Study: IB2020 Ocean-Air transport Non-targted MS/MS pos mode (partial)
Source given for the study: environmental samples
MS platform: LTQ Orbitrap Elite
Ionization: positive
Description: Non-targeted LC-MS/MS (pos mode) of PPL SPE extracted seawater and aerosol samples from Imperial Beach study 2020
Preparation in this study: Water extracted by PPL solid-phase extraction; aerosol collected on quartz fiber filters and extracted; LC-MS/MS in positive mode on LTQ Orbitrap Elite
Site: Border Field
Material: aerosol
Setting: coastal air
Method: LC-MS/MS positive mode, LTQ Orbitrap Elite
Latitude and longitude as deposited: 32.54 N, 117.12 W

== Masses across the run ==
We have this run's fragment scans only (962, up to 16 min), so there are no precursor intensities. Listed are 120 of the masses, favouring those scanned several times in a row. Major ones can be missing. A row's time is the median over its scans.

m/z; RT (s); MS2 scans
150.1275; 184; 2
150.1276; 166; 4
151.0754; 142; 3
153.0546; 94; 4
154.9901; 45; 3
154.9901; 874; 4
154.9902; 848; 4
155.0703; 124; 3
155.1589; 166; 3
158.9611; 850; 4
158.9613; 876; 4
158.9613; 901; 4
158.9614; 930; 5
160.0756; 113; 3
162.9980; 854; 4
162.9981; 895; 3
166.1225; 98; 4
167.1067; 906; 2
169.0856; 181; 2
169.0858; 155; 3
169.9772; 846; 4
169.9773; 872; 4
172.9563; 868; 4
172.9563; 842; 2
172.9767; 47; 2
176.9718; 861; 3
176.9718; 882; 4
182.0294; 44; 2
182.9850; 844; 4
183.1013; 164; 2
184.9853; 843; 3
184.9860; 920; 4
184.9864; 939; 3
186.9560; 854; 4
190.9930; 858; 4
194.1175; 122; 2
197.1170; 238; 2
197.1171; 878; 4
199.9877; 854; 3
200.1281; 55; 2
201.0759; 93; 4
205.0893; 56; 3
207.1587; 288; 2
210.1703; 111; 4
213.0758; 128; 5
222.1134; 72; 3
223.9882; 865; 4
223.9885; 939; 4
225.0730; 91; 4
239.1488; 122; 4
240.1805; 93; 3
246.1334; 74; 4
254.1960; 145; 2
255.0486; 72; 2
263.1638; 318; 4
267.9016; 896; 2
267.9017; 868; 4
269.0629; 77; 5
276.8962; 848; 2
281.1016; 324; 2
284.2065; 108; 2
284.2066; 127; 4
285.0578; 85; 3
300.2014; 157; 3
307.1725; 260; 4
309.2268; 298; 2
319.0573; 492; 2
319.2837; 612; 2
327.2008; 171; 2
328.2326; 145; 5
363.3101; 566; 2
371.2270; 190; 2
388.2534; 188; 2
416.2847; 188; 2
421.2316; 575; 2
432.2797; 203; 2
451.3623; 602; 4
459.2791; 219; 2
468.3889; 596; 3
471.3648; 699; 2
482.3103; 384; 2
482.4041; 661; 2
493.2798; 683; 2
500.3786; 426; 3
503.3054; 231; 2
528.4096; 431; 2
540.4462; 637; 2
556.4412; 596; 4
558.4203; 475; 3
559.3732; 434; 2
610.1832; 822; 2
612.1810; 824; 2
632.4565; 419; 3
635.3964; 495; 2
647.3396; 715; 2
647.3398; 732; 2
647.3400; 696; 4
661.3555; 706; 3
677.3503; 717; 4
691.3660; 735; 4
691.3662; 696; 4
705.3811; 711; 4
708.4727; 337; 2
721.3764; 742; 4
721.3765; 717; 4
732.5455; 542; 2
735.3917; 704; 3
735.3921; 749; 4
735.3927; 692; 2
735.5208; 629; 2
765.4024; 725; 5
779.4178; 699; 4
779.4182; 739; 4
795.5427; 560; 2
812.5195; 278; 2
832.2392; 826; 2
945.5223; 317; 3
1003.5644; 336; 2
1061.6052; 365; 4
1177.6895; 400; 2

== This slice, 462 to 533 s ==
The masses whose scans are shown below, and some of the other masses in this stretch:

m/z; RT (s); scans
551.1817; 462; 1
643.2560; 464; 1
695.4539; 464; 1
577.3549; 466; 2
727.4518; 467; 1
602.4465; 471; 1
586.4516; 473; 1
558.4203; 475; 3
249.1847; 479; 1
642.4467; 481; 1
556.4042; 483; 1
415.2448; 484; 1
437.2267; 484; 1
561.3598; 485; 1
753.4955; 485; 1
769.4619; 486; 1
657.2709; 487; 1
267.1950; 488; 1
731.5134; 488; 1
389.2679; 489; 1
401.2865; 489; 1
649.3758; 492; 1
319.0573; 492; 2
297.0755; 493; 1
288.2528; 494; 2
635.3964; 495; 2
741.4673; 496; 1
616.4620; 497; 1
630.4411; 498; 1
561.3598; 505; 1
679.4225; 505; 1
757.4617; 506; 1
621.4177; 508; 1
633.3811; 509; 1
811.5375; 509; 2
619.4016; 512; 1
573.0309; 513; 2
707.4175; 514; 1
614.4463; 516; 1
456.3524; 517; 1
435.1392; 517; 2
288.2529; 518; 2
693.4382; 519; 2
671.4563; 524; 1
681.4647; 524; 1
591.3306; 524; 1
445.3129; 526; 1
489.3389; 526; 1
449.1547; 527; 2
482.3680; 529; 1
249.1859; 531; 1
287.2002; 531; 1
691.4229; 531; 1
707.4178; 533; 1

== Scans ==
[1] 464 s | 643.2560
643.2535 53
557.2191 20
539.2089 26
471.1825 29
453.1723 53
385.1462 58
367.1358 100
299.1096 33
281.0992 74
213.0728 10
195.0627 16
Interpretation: [M+Na]+ of C28H44O15, probably CC(O)CC(=O)OC(C)CC(=O)OC(C)CC(=O)OC(C)CC(=O)OC(C)CC(=O)OC(C)CC(=O)OC(C)CC(=O)O. (p = 0.79). Class: Carboxylic acids and derivatives.
Peak formulas, by exact mass:
  195.0627 = C8H12NaO4+
  213.0728 = C8H14NaO5+
  281.0992 = C12H18NaO6+
  299.1096 = C12H20NaO7+
  367.1358 = C16H24NaO8+
  385.1462 = C16H26NaO9+
  453.1723 = C20H30NaO10+
  471.1825 = C20H32NaO11+
  539.2089 = C24H36NaO12+
  557.2191 = C24H38NaO13+ loss of C4H6O2
  643.2535 = C28H44NaO15+ precursor
Possible structures for C28H44O15 [M+Na]+ (probability):
  CC(O)CC(=O)OC(C)CC(=O)OC(C)CC(=O)OC(C)CC(=O)OC(C)CC(=O)OC(C)CC(=O)OC(C)CC(=O)O: 79%
  not listed: 21%

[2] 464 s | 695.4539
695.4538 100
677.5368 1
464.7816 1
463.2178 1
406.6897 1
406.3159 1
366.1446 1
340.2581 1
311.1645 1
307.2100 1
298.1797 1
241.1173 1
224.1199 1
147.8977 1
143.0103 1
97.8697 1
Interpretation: Tentative composition C33H68NaO13+. This ion alone may not settle the call.

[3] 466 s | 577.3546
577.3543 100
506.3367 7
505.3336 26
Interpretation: C27H54NaO11+; most likely C27H54O11 as [M+Na]+. No structure assigned. (p = 0.87).
Peak formulas, by exact mass:
  505.3336 = C24H50NaO9+ loss of C3H4O2
  577.3543 = C27H54NaO11+ precursor
Possible structures for C27H54O11 [M+Na]+ (probability):
  CC(O)COC(C)COC(C)COC(C)COC(C)COC(C)COC(C)COC(C)COCCC(=O)O: 29%
  CCCCCCCCOCCOCCOCCOCCOCCOCCOCCOCCOCCC(=O)O: 27%
  not listed: 44%

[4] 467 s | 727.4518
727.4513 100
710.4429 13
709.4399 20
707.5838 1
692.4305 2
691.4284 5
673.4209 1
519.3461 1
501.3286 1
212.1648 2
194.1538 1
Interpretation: C41H63N2O9+; most likely C41H62N2O9 as [M+H]+. No structure assigned. (p = 0.76).
Peak formulas, by exact mass:
  194.1538 = C12H20NO+
  212.1648 = C12H22NO2+
  519.3461 = C34H47O4+
  691.4284 = C41H59N2O7+ loss of 2 H2O
  709.4399 = C41H61N2O8+ loss of H2O
  727.4513 = C41H63N2O9+ precursor

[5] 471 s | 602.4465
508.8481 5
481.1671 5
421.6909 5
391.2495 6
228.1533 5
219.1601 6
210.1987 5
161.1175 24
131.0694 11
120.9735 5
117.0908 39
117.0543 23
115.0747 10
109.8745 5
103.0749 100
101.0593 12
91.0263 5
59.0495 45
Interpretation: C29H64NO11+; most likely C29H60O11 as [M+NH4]+. No structure assigned. (p = 0.95). Class: Organooxygen compounds.
Peak formulas, by exact mass:
  59.0495 = C3H7O+
  101.0593 = C5H9O2+
  103.0749 = C5H11O2+
  115.0747 = C6H11O2+
  117.0543 = C5H9O3+
  117.0908 = C6H13O2+
  131.0694 = C6H11O3+
  161.1175 = C8H17O3+
Possible structures for C29H60O11 [M+NH4]+ (probability):
  CC(O)COC(C)COC(C)COC(C)COC(C)COC(C)COC(C)COC(C)COC(C)COCCO (in silico): 9%
  CCOCC(O)COC(C)COC(C)COC(C)COC(C)COC(C)COC(C)COC(C)COC(C)CO: 4%
  not listed: 87%

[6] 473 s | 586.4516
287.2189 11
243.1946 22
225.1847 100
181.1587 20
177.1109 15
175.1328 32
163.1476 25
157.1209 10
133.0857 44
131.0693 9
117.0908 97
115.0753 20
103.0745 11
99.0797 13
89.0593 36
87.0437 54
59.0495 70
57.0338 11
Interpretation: Tentative composition C29H64NO10+. (p = 0.51).
Peak formulas, by exact mass:
  57.0338 = C3H5O+
  59.0495 = C3H7O+
  87.0437 = C4H7O2+
  89.0593 = C4H9O2+
  99.0797 = C6H11O+
  103.0745 = C5H11O2+
  115.0753 = C6H11O2+
  117.0908 = C6H13O2+
  131.0693 = C6H11O3+
  133.0857 = C6H13O3+
  163.1476 = C12H19+
  175.1328 = C9H19O3+
  177.1109 = C8H17O4+
  181.1587 = C12H21O+
  225.1847 = C14H25O2+
  243.1946 = C14H27O3+

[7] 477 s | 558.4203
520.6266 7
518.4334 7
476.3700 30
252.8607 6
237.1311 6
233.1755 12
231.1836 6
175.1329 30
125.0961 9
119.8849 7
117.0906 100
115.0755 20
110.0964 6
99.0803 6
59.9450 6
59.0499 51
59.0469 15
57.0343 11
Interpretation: C27H56O10, seen as [M+NH4]+; assigned to PPG (9), CC(O)COC(C)COC(C)COC(C)COC(C)COC(C)COC(C)COC(C)COC(C)CO. (p = 0.91). Class: Organooxygen compounds. This scan alone may not settle the call.
Peak formulas, by exact mass:
  57.0343 = C3H5O+
  59.0499 = C3H7O+
  99.0803 = C6H11O+
  115.0755 = C6H11O2+
  117.0906 = C6H13O2+
  125.0961 = C8H13O+
  175.1329 = C9H19O3+
Possible structures for C27H56O10 [M+NH4]+ (probability):
  PPG (9), CC(O)COC(C)COC(C)COC(C)COC(C)COC(C)COC(C)COC(C)COC(C)CO: 91%
  not listed: 9%

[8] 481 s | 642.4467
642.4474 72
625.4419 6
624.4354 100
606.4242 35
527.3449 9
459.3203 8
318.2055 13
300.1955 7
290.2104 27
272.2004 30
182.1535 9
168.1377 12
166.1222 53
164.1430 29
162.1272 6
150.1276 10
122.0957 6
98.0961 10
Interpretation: C37H60N3O6+; most likely C37H59N3O6 as [M+H]+. No structure assigned. (p = 0.70).
Peak formulas, by exact mass:
  98.0961 = C6H12N+
  122.0957 = C8H12N+
  150.1276 = C10H16N+
  162.1272 = C11H16N+
  164.1430 = C11H18N+
  166.1222 = C10H16NO+
  168.1377 = C10H18NO+
  182.1535 = C11H20NO+
  272.2004 = C18H26NO+
  290.2104 = C18H28NO2+
  300.1955 = C19H26NO2+
  318.2055 = C19H28NO3+
  459.3203 = C27H43N2O4+
  527.3449 = C31H47N2O5+
  606.4242 = C37H56N3O4+ loss of 2 H2O
  624.4354 = C37H58N3O5+ loss of H2O
  642.4474 = C37H60N3O6+ precursor

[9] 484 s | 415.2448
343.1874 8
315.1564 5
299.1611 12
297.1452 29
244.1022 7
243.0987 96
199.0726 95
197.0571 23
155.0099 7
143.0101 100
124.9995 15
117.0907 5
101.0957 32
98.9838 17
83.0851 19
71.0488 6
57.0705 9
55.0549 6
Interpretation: C18H40O8P+; most likely C18H39O8P as [M+H]+. No structure assigned. (p = 0.97). Class: Organic phosphoric acids and derivatives.
Peak formulas, by exact mass:
  55.0549 = C4H7+
  57.0705 = C4H9+
  71.0488 = C4H7O+
  83.0851 = C6H11+
  98.9838 = H4O4P+
  101.0957 = C6H13O+
  117.0907 = C6H13O2+
  124.9995 = C2H6O4P+
  143.0101 = C2H8O5P+
  155.0099 = C3H8O5P+
  197.0571 = C6H14O5P+
  199.0726 = C6H16O5P+
  243.0987 = C8H20O6P+
  297.1452 = C12H26O6P+
  299.1611 = C12H28O6P+
  315.1564 = C12H28O7P+
  343.1874 = C14H32O7P+ loss of C4H8O

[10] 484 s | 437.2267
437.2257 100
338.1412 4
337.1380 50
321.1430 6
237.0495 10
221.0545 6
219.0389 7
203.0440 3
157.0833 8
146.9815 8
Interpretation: Appears at about the same time as scan 9, and together they fit one molecule, C18H39O8P, as [M+H]+ there and [M+Na]+ here. That would make the ion C18H39NaO8P+.
Peak formulas, by exact mass:
  146.9815 = C2H5NaO4P+
  157.0833 = C6H14NaO3+
  203.0440 = C6H13NaO4P+
  219.0389 = C6H13NaO5P+
  221.0545 = C6H15NaO5P+
  237.0495 = C6H15NaO6P+
  321.1430 = C12H27NaO6P+
  337.1380 = C12H27NaO7P+
  437.2257 = C18H39NaO8P+ precursor
Possible structures for C18H39O8P [M+Na]+ (probability):
  bis(2-butoxyethyl) 2-(4-hydroxybutoxy)ethyl phosphate, CCCCOCCOP(=O)(OCCOCCCC)OCCOCCCCO: 36%
  bis(2-butoxyethyl) 2-(3-hydroxybutoxy)ethyl phosphate, CCCCOCCOP(=O)(OCCOCCCC)OCCOCCC(C)O: 25%
  bis(2-butoxyethyl) 2-(2-hydroxybutoxy)ethyl phosphate, CCCCOCCOP(=O)(OCCOCCCC)OCCOCC(O)CC (in silico): 4%
  not listed: 35%

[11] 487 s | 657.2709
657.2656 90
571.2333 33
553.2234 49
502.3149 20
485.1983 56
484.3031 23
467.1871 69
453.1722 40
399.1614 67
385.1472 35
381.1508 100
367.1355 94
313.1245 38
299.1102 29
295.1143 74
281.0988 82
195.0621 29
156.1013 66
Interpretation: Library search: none. No confident formula. Small ions: 156.1013 C8H14NO2+.

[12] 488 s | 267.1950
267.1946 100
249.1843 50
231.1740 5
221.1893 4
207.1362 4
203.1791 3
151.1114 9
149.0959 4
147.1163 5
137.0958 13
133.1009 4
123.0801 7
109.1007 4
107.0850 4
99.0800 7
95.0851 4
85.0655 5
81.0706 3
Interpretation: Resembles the [M+H]+ spectrum of FA 18:2;O (m/z 297.2424); the precursor differs by -C2H6. Ion C16H27O3+, neutral C16H26O3. Treat the relationship as a lead only.
Peak formulas, by exact mass:
  81.0706 = C6H9+
  95.0851 = C7H11+
  99.0800 = C6H11O+
  107.0850 = C8H11+
  109.1007 = C8H13+
  123.0801 = C8H11O+
  133.1009 = C10H13+
  137.0958 = C9H13O+
  147.1163 = C11H15+
  149.0959 = C10H13O+
  151.1114 = C10H15O+
  203.1791 = C15H23+ loss of CH2O2 + H2O
  221.1893 = C15H25O+ loss of CH2O2
  231.1740 = C16H23O+ loss of 2 H2O
  249.1843 = C16H25O2+ loss of H2O
  267.1946 = C16H27O3+ precursor

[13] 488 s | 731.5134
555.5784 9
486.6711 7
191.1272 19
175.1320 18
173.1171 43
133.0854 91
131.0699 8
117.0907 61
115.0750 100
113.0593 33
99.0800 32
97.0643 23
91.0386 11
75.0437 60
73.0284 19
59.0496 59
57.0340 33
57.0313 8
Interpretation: Tentative composition C36H75O14+. (p = 0.73).
Peak formulas, by exact mass:
  57.0340 = C3H5O+
  59.0496 = C3H7O+
  73.0284 = C3H5O2+
  75.0437 = C3H7O2+
  91.0386 = C3H7O3+
  97.0643 = C6H9O+
  99.0800 = C6H11O+
  113.0593 = C6H9O2+
  115.0750 = C6H11O2+
  117.0907 = C6H13O2+
  131.0699 = C6H11O3+
  133.0854 = C6H13O3+
  173.1171 = C9H17O3+
  175.1320 = C9H19O3+
  191.1272 = C9H19O4+

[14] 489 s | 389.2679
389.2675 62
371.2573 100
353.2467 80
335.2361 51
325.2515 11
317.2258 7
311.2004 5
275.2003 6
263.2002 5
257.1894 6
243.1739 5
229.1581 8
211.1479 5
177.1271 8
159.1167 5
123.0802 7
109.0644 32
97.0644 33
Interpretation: [M+H]+ of C24H36O4; a weak lead is 12beta-Hydroxy-3-oxochol-4-en-24-oic Acid, CC(CCC(=O)O)C1CCC2C3CCC4=CC(=O)CCC4(C)C3CC(O)C12C or something close to it. (p = 0.51). Class: Steroids and steroid derivatives.
Peak formulas, by exact mass:
  97.0644 = C6H9O+
  109.0644 = C7H9O+
  123.0802 = C8H11O+
  159.1167 = C12H15+
  177.1271 = C12H17O+
  211.1479 = C16H19+
  229.1581 = C16H21O+
  243.1739 = C17H23O+
  257.1894 = C18H25O+
  263.2002 = C17H27O2+
  275.2003 = C18H27O2+
  311.2004 = C21H27O2+
  317.2258 = C24H29+
  325.2515 = C23H33O+ loss of CH2O2 + H2O
  335.2361 = C24H31O+ loss of 3 H2O
  353.2467 = C24H33O2+ loss of 2 H2O
  371.2573 = C24H35O3+ loss of H2O
  389.2675 = C24H37O4+ precursor
Possible structures for C24H36O4 [M+H]+ (probability):
  12beta-Hydroxy-3-oxochol-4-en-24-oic Acid, CC(CCC(=O)O)C1CCC2C3CCC4=CC(=O)CCC4(C)C3CC(O)C12C: 34%
  6beta-Hydroxy-3-oxochol-4-en-24-oic Acid, CC(CCC(=O)O)C1CCC2C3CC(O)C4=CC(=O)CCC4(C)C3CCC12C: 5%
  not listed: 61%

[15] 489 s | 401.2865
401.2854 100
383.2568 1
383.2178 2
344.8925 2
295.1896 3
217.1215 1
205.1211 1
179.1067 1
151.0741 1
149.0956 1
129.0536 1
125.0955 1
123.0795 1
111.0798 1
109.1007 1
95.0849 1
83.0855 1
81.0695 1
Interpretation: Tentative composition C18H37N6O4+. This spectrum alone may not be enough to confirm it. (p = 0.63).
Peak formulas, by exact mass:
  81.0695 = C6H9+
  83.0855 = C6H11+
  95.0849 = C7H11+
  109.1007 = C8H13+
  111.0798 = C7H11O+
  123.0795 = C8H11O+
  125.0955 = C8H13O+
  129.0536 = C6H9O3+
  149.0956 = C10H13O+
  179.1067 = C11H15O2+
  205.1211 = C13H17O2+
  217.1215 = C14H17O2+
  401.2854 = C18H37N6O4+ precursor

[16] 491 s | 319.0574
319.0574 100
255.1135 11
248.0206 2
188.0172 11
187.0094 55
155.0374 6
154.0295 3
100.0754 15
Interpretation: C10H20N2NaO2S3+; most likely C10H20N2O2S3 as [M+Na]+. No structure assigned. (p = 0.80).
Peak formulas, by exact mass:
  100.0754 = C5H10NO+
  154.0295 = C5H9NNaOS+
  188.0172 = C5H11NNaOS2+
  255.1135 = C10H20N2NaO2S+ loss of S2
  319.0574 = C10H20N2NaO2S3+ precursor
Possible structures for C10H20N2O2S3 [M+Na]+ (probability):
  CCN(CC)C(=O)SSSC(=O)N(CC)CC (in silico): 20%
  not listed: 80%

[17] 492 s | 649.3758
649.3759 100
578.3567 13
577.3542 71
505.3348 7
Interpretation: C30H58NaO13+; most likely C30H58O13 as [M+Na]+. No structure assigned. This ion alone may not settle the call. (p = 0.80).
Peak formulas, by exact mass:
  577.3542 = C27H54NaO11+ loss of C3H4O2
  649.3759 = C30H58NaO13+ precursor

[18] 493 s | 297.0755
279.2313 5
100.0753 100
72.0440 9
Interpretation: Comes out with scan 16, and the two masses fit one molecule, C10H20N2O2S3, as [M+Na]+ there and [M+H]+ here. So this ion is probably C10H21N2O2S3+.
Peak formulas, by exact mass:
  72.0440 = C3H6NO+
  100.0753 = C5H10NO+

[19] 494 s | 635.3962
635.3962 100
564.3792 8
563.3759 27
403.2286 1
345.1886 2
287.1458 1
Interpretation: C30H60NaO12+; most likely C30H60O12 as [M+Na]+. No structure assigned. This ion alone may not settle the call. (p = 0.76).
Peak formulas, by exact mass:
  287.1458 = C12H24NaO6+
  345.1886 = C15H30NaO7+
  635.3962 = C30H60NaO12+ precursor

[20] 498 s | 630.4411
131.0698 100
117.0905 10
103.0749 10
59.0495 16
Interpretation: Comes out with scan 19, and together they fit one molecule, C30H60O12, as [M+Na]+ there and [M+NH4]+ here. The ion is then C30H64NO12+.
Peak formulas, by exact mass:
  59.0495 = C3H7O+
  103.0749 = C5H11O2+
  117.0905 = C6H13O2+
  131.0698 = C6H11O3+
Possible structures for C30H60O12 [M+NH4]+ (probability):
  CC(O)COC(C)COC(C)COC(C)COC(C)COC(C)COC(C)COC(C)COC(C)COC(C)C(=O)O (in silico): 9%
  CC(O)COC(C)COC(C)COC(C)COC(C)COC(C)COC(C)COC(C)COC(C)COCCC(=O)O: 6%
  not listed: 85%

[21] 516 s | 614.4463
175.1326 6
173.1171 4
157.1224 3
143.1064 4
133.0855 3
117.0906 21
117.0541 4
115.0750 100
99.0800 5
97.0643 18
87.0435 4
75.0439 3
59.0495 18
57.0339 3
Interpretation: C30H64NO11+; most likely C30H60O11 as [M+NH4]+. No structure assigned. (p = 0.93). Class: Organooxygen compounds.
Peak formulas, by exact mass:
  59.0495 = C3H7O+
  97.0643 = C6H9O+
  99.0800 = C6H11O+
  115.0750 = C6H11O2+
  117.0906 = C6H13O2+
  143.1064 = C8H15O2+
  175.1326 = C9H19O3+
Possible structures for C30H60O11 [M+NH4]+ (probability):
  CC(O)COC(C)COC(C)COC(C)COC(C)COC(C)COC(C)COC(C)COC(C)COCC1CO1 (in silico): 13%
  not listed: 87%

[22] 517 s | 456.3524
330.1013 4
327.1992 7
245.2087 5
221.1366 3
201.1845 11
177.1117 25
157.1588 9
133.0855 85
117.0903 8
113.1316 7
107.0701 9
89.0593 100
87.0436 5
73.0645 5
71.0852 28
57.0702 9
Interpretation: C22H50NO8+; most likely C22H46O8 as [M+NH4]+. No structure assigned. (p = 0.97). Class: Organooxygen compounds.
Peak formulas, by exact mass:
  57.0702 = C4H9+
  71.0852 = C5H11+
  73.0645 = C4H9O+
  87.0436 = C4H7O2+
  89.0593 = C4H9O2+
  107.0701 = C4H11O3+
  113.1316 = C8H17+
  117.0903 = C6H13O2+
  133.0855 = C6H13O3+
  157.1588 = C10H21O+
  177.1117 = C8H17O4+
  201.1845 = C12H25O2+
Possible structures for C22H46O8 [M+NH4]+ (probability):
  CCCCCCCCOCCOCCOCCOCCOCCOCCOCCO: 47%
  CCCCC(CC)COCCOCCOCCOCCOCCOCCOCCO: 9%
  not listed: 44%

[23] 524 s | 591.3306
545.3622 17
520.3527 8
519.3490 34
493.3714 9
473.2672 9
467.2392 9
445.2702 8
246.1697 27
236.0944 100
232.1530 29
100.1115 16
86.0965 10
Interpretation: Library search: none. No confident formula. Small ions: 100.1115 C6H14N+, 86.0965 C5H12N+.

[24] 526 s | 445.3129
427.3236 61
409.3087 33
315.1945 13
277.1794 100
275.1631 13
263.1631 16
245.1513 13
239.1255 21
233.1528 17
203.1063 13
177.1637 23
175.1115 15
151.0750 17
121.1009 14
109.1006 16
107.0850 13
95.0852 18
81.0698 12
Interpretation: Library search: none. No confident formula. Small ions: 121.1009 C9H13+, 109.1006 C8H13+, 107.0850 C8H11+, 95.0852 C7H11+, 81.0698 C6H9+.

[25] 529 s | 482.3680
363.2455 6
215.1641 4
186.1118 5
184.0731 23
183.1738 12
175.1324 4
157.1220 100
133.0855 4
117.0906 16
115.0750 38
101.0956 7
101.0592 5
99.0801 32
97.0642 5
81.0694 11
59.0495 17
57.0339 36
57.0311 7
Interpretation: C24H52NO8+; most likely C24H48O8 as [M+NH4]+. No structure assigned. (p = 0.93). Class: Organooxygen compounds.
Peak formulas, by exact mass:
  57.0339 = C3H5O+
  59.0495 = C3H7O+
  81.0694 = C6H9+
  97.0642 = C6H9O+
  99.0801 = C6H11O+
  101.0592 = C5H9O2+
  101.0956 = C6H13O+
  115.0750 = C6H11O2+
  117.0906 = C6H13O2+
  133.0855 = C6H13O3+
  157.1220 = C9H17O2+
  175.1324 = C9H19O3+
  183.1738 = C12H23O+
  186.1118 = C9H16NO3+
  215.1641 = C12H23O3+
Possible structures for C24H48O8 [M+NH4]+ (probability):
  C=CCOCC(C)OCC(C)OCC(C)OCC(C)OCC(C)OCC(C)OCC(C)O (in silico): 15%
  C=CCOC(C)COC(C)COC(C)COC(C)COC(C)COC(C)COC(C)CO (in silico): 6%
  not listed: 79%

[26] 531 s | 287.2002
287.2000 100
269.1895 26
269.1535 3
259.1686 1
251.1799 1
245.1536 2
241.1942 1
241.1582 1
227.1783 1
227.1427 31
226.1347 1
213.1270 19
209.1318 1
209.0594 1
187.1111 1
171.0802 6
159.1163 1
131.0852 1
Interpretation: Ion formula C19H27O2+; adduct and structure open. (p = 1.00). Class: Prenol lipids.
Peak formulas, by exact mass:
  171.0802 = C12H11O+
  213.1270 = C15H17O+ loss of C4H10O
  227.1427 = C16H19O+ loss of C3H8O
  241.1582 = C17H21O+ loss of C2H6O
  241.1942 = C18H25+ loss of CH2O2
  245.1536 = C16H21O2+ loss of C3H6
  269.1895 = C19H25O+ loss of H2O
  287.2000 = C19H27O2+ precursor

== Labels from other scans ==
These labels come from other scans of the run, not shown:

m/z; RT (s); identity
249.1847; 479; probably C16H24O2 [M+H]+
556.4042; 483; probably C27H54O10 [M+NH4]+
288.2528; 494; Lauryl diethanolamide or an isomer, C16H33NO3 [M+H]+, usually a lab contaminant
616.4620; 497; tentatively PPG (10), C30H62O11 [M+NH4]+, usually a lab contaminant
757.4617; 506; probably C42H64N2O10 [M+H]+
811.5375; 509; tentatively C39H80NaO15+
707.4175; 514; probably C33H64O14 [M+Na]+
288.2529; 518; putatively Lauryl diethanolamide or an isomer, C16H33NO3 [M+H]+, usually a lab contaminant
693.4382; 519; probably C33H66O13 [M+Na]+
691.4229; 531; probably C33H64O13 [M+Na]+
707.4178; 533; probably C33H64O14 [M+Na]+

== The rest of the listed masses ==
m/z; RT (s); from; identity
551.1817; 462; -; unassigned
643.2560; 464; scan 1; likely CC(O)CC(=O)OC(C)CC(=O)OC(C)CC(=O)OC(C)CC(=O)OC(C)CC(=O)OC(C)CC(=O)OC(C)CC(=O)O, C28H44O15 [M+Na]+, usually a lab contaminant
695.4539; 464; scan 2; tentatively C33H68NaO13+
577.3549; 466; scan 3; probably C27H54O11 [M+Na]+
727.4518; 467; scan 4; probably C41H62N2O9 [M+H]+
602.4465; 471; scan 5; probably C29H60O11 [M+NH4]+
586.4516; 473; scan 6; tentatively C29H64NO10+
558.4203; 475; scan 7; likely PPG (9), C27H56O10 [M+NH4]+, usually a lab contaminant
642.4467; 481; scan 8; probably C37H59N3O6 [M+H]+
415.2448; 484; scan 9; probably C18H39O8P [M+H]+
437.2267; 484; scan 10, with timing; probably [M+Na]+ of the molecule that gives 415.2448 (C18H39O8P)
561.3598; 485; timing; probably [M+Na]+ of the molecule that gives 556.4042 (C27H54O10)
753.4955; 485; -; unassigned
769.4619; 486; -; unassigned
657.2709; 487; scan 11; unassigned
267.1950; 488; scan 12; probably C16H26O3 [M+H]+
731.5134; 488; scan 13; tentatively C36H75O14+
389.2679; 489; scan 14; tentatively 12beta-Hydroxy-3-oxochol-4-en-24-oic Acid or an isomer, C24H36O4 [M+H]+
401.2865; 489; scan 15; tentatively C18H37N6O4+
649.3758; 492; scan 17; probably C30H58O13 [M+Na]+
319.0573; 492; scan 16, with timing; probably [M+Na]+ of the molecule that gives 297.0755 (C10H20N2O2S3)
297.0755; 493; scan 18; probably C10H20N2O2S3 [M+H]+
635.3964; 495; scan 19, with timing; probably [M+Na]+ of the molecule that gives 630.4411 (C30H60O12)
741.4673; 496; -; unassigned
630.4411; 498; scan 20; probably C30H60O12 [M+NH4]+
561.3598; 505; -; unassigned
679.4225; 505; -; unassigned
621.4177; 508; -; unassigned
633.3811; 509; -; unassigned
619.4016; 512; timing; probably [M+Na]+ of the molecule that gives 614.4463 (C30H60O11)
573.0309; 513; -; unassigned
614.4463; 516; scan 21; probably C30H60O11 [M+NH4]+
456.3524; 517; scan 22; probably C22H46O8 [M+NH4]+
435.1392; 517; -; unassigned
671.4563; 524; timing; probably [M+H]+ of the molecule that gives 693.4382 (C33H66O13)
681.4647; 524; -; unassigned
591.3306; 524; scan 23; unassigned
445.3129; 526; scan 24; unassigned
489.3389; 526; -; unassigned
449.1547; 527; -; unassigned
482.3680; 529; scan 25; probably C24H48O8 [M+NH4]+
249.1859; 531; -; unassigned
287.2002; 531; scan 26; C19H27O2+

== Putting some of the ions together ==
- At 483 s, 2 masses probably come from one molecule, C27H54O10: 556.4042 [M+NH4]+ and 561.3598 [M+Na]+.
- At 484 s, 2 masses probably come from one molecule, C18H39O8P: 415.2448 [M+H]+ and 437.2267 [M+Na]+.
- At 493 s, 2 masses probably come from one molecule, C10H20N2O2S3: 297.0755 [M+H]+ and 319.0573 [M+Na]+.
- At 498 s, 2 masses probably come from one molecule, C30H60O12: 630.4411 [M+NH4]+ and 635.3964 [M+Na]+.
- At 516 s, 2 masses probably come from one molecule, C30H60O11: 614.4463 [M+NH4]+ and 619.4016 [M+Na]+.
- At 519 s, 2 masses probably come from one molecule, C33H66O13: 693.4382 [M+Na]+ and 671.4563 [M+H]+.